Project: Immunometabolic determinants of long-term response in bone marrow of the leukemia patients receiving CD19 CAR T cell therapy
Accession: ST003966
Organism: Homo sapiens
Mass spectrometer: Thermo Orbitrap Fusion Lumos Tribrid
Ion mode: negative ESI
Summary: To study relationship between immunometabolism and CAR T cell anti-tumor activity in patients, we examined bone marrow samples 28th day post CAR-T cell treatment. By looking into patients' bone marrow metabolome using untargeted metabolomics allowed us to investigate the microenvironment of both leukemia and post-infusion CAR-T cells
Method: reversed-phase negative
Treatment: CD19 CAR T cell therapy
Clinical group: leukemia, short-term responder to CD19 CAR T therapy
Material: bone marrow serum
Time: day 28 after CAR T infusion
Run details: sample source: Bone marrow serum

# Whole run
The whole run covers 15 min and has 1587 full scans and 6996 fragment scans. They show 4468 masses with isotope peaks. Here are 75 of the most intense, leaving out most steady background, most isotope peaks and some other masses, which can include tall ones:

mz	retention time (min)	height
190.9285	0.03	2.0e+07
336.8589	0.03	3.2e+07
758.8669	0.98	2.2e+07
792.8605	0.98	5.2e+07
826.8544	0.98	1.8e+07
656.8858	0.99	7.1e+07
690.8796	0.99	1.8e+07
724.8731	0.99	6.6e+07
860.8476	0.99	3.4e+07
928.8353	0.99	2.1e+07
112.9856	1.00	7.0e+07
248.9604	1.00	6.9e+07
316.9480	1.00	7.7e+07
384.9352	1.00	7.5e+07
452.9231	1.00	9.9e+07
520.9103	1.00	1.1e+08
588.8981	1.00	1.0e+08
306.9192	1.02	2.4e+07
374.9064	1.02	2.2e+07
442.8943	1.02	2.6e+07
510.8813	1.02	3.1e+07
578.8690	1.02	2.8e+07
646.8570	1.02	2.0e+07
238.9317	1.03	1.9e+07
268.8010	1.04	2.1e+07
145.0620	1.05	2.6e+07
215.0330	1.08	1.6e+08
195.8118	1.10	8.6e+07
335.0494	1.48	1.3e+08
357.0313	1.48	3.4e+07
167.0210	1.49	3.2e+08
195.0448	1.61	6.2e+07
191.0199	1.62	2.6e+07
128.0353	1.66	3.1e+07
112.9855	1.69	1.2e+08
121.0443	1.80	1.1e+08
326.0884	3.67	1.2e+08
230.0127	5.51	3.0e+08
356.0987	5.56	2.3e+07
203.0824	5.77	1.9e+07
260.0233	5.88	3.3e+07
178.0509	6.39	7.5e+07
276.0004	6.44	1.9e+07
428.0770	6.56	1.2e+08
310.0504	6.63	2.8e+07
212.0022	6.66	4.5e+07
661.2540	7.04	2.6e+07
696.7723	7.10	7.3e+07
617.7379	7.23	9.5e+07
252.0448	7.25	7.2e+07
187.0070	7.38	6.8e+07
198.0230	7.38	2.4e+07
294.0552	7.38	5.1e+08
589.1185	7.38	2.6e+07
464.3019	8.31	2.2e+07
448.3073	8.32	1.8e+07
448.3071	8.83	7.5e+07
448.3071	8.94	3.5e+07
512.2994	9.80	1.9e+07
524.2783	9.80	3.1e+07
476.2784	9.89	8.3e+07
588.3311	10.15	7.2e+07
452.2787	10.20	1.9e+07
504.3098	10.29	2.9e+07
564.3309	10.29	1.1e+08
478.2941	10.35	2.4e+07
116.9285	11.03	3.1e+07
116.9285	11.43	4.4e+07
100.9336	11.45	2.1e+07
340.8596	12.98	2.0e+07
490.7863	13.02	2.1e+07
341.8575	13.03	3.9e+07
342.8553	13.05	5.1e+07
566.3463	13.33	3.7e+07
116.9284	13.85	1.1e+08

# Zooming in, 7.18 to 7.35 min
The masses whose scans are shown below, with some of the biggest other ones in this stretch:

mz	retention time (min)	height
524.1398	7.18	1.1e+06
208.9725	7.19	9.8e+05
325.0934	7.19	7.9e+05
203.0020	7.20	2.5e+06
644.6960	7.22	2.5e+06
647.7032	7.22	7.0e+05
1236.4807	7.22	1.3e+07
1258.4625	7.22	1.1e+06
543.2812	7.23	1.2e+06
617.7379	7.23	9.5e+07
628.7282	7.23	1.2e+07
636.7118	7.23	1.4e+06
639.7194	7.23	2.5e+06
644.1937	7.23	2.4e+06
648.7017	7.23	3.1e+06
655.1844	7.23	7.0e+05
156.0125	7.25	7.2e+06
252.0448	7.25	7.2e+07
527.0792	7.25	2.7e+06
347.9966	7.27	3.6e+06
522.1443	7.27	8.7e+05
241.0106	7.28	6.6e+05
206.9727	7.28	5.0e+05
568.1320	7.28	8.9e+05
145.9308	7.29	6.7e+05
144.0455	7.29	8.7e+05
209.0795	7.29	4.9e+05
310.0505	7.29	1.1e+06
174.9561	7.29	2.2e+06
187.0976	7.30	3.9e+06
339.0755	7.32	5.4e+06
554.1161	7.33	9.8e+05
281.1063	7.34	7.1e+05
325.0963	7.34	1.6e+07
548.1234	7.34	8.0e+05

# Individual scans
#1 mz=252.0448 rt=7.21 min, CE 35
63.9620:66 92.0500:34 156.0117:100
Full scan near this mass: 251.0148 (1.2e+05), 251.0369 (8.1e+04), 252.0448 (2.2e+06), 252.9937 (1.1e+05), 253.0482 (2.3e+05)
C10H10N3O3S-; most likely C10H11N3O3S as [M-H]-. No structure assigned. Likely class: Benzene and substituted derivatives.
Annotated peaks:
- 156.0117 C6H6NO2S- (loss of C4H4N2O)
- 92.0500 C6H6N-

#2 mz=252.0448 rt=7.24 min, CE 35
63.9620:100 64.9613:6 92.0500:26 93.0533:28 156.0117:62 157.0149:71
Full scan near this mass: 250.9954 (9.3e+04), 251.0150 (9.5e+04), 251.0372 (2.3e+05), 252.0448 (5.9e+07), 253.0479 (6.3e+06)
C10H10N3O3S-; most likely C10H11N3O3S as [M-H]-. No structure assigned. Likely class: Benzene and substituted derivatives.
Annotated peaks:
- 156.0117 C6H6NO2S- (loss of C4H4N2O)
- 92.0500 C6H6N-

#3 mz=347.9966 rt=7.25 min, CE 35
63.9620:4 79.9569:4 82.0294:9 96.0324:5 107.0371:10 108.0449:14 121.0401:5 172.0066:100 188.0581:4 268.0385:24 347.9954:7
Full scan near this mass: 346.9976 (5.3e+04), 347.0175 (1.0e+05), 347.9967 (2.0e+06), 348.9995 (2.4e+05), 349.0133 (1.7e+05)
Level 4: C10H11N3O7S2 | [M-H]-.
Annotated peaks:
- 347.9954 C10H10N3O7S2- (precursor)
- 268.0385 C10H10N3O4S- (loss of SO3)
- 172.0066 C6H6NO3S-
- 121.0401 C6H5N2O-
- 108.0449 C6H6NO-
- 107.0371 C6H5NO-•
- 82.0294 C4H4NO-

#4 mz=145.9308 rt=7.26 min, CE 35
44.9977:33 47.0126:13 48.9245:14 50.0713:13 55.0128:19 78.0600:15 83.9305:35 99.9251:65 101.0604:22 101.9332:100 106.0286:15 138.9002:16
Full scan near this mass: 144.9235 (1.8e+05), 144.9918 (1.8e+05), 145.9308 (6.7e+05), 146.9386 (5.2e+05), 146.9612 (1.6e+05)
Reads as inorganic or metal-containing ion.

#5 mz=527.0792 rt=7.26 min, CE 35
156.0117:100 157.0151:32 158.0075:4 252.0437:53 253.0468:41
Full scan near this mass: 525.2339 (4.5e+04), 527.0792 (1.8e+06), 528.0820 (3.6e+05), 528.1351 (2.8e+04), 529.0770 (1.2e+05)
Elutes with scan 1, and the two masses fit one molecule, C10H11N3O3S, as [M-H]- there and [2M+Na-2H]- here. From this scan alone: No formula scored well. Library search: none.

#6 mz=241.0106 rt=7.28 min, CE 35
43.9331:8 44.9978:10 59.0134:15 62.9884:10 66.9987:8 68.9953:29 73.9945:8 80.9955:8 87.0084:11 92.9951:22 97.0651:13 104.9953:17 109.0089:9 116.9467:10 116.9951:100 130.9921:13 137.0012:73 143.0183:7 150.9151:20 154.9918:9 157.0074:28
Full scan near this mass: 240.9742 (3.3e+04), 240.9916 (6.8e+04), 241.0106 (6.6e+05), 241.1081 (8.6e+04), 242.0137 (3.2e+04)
Composition C6H4F7O2-; not identified further.
Annotated peaks:
- 157.0074 C5H2F5- (loss of CH2F2O2)
- 154.9918 C5F5-
- 137.0012 C5HF4-
- 116.9951 C5F3-
- 104.9953 C4F3-
- 92.9951 C3F3-
- 80.9955 C2F3-
- 68.9953 CF3-
- 66.9987 C4F-
- 62.9884 CFO2-
- 59.0134 C2H3O2-
- 44.9978 CHO2-

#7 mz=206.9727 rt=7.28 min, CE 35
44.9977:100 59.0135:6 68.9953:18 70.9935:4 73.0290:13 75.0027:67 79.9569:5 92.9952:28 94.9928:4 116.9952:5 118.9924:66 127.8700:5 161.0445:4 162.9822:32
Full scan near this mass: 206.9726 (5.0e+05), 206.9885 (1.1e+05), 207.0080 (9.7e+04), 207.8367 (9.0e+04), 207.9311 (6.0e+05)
Precursor loses CO2 to 162.9822. No formula scored well. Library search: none.

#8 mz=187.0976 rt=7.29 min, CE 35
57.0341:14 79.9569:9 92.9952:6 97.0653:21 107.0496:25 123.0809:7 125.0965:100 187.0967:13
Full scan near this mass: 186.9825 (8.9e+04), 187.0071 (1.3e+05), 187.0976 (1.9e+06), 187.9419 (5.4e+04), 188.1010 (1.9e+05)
C9H15O4-; most likely C9H16O4 as [M-H]-. No structure assigned. Likely class: Fatty Acyls.
Annotated peaks:
- 187.0967 C9H15O4- (precursor)
- 125.0965 C8H13O- (loss of CH2O3)
- 123.0809 C8H11O- (loss of CH2O2 + H2O)
- 107.0496 C7H7O-
- 97.0653 C6H9O- (loss of C3H6O3)
- 57.0341 C3H5O-
Ranked candidates for C9H16O4 [M-H]-:
- Azelaic acid, O=C(O)CCCCCCCC(=O)O, p=0.36
- 3-ethylheptanedioic acid, CCC(CCCC(=O)O)CC(=O)O, p=0.12
- 3,4-dimethylheptanedioic acid, CC(CCC(=O)O)C(C)CC(=O)O, p=0.10
- other, p=0.42

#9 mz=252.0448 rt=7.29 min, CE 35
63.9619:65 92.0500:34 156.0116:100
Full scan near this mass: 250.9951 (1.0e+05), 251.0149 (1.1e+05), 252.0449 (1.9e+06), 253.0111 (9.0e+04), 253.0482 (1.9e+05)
Composition C10H10N3O3S-; not identified further. Likely class: Benzene and substituted derivatives.
Annotated peaks:
- 156.0116 C6H6NO2S- (loss of C4H4N2O)
- 92.0500 C6H6N-

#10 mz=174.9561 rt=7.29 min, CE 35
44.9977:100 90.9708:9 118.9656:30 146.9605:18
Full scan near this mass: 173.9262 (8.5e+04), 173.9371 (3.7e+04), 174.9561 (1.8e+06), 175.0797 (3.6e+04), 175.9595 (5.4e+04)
Reads as inorganic or metal-containing ion.

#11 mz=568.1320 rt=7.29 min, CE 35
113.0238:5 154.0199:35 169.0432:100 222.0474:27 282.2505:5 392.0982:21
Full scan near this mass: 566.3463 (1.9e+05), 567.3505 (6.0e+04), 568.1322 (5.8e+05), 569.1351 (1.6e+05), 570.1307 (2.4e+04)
Precursor loses C6H8O6 to 392.0982. No formula scored well. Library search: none.

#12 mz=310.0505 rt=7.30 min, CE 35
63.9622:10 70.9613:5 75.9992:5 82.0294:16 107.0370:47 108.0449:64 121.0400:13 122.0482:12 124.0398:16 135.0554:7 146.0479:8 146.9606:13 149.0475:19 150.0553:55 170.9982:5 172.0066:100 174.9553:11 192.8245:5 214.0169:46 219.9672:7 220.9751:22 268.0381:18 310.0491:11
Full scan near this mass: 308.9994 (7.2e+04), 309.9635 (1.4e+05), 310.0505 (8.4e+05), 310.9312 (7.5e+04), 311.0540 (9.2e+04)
C12H12N3O5S-; most likely C12H13N3O5S as [M-H]-. No structure assigned. Likely class: Benzene and substituted derivatives.
Annotated peaks:
- 310.0491 C12H12N3O5S- (precursor)
- 268.0381 C10H10N3O4S- (loss of C2H2O)
- 214.0169 C8H8NO4S- (loss of C4H4N2O)
- 172.0066 C6H6NO3S-
- 150.0553 C8H8NO2-
- 149.0475 C8H7NO2-•
- 135.0554 C7H7N2O-
- 124.0398 C6H6NO2-
- 122.0482 C6H6N2O-•
- 121.0400 C6H5N2O-
- 108.0449 C6H6NO-
- 107.0370 C6H5NO-•
- 82.0294 C4H4NO-
Ranked candidates for C12H13N3O5S [M-H]-:
- CC(=O)Nc1ccc(S(=O)(=O)Nc2cc(C)on2)cc1O (in silico), p=0.09
- CC(=O)Nc1cc(S(=O)(=O)Nc2cc(C)on2)ccc1O (in silico), p=0.04
- other, p=0.87

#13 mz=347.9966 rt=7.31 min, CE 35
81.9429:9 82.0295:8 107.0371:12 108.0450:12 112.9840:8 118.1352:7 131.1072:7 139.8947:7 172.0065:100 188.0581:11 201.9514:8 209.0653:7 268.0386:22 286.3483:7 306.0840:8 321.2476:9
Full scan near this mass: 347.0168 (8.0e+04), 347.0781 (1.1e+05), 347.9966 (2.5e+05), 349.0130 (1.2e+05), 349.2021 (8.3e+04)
Precursor loses SO3 to 268.0386. Ranked ion formulas (unconfirmed): C10H10N3O7S2- 0.83. If right, neutral C10H11N3O7S2, [M-H]-. If C10H10N3O7S2-: peaks explained: 268.0386 C10H10N3O4S-, 172.0065 C6H6NO3S-, 108.0450 C6H6NO-, 82.0295 C4H4NO-. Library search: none.

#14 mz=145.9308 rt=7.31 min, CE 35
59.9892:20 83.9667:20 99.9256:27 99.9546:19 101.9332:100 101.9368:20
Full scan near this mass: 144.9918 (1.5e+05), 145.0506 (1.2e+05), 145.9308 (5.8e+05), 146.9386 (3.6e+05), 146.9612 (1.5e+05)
Reads as inorganic or metal-containing ion.

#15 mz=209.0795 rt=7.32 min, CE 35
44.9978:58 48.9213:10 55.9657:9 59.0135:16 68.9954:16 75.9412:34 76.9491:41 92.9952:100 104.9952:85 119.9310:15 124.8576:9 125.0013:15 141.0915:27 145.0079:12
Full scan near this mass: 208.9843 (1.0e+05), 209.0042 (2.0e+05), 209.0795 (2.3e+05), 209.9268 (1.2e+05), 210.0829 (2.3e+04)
Elutes with scan 8, and the two masses fit one molecule, C9H16O4, as [M-H]- there and [M+Na-2H]- here. That would make the ion C9H14NaO4-.
Annotated peaks:
- 141.0915 C8H13O2- (loss of CHNaO2)
- 104.9952 C4H2NaO2-
- 92.9952 C3H2NaO2-
- 68.9954 CH2NaO2-
- 59.0135 C2H3O2-
- 44.9978 CHO2-

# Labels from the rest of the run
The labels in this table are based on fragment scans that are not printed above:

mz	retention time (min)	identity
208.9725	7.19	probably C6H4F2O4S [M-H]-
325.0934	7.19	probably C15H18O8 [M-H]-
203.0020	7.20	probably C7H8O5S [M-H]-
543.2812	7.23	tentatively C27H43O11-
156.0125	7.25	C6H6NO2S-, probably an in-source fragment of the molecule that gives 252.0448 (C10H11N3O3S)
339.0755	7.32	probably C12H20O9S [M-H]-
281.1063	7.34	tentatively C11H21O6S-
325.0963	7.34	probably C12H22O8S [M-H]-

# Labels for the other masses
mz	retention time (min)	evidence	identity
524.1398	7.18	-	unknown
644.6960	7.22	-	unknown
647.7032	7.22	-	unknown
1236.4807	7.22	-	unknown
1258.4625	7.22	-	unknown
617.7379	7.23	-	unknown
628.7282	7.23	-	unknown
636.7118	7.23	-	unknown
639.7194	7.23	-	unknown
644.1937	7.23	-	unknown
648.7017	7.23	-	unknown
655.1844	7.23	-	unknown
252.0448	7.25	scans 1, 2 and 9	probably C10H11N3O3S [M-H]-
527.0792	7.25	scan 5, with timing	probably [2M+Na-2H]- of the molecule that gives 252.0448 (C10H11N3O3S)
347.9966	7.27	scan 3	probably C10H11N3O7S2 [M-H]-
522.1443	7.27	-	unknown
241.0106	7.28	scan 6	C6H4F7O2-
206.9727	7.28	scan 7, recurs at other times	unknown (perhaps background, or a peak's tail)
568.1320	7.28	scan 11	unknown
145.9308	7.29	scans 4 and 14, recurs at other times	probably an inorganic or metal-containing ion (perhaps background, or a peak's tail)
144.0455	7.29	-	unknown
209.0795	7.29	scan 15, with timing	probably [M+Na-2H]- of the molecule that gives 187.0976 (C9H16O4)
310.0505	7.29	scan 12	probably C12H13N3O5S [M-H]-
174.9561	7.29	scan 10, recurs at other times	probably an inorganic or metal-containing ion (perhaps background, or a peak's tail)
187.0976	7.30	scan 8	probably C9H16O4 [M-H]-
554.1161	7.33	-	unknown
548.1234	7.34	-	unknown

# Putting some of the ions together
- At 7.25 min, 3 masses probably come from one molecule, C10H11N3O3S: 252.0448 [M-H]-, 527.0792 [2M+Na-2H]- and 156.0125 fragment.
- At 7.30 min, 2 masses probably come from one molecule, C9H16O4: 187.0976 [M-H]- and 209.0795 [M+Na-2H]-.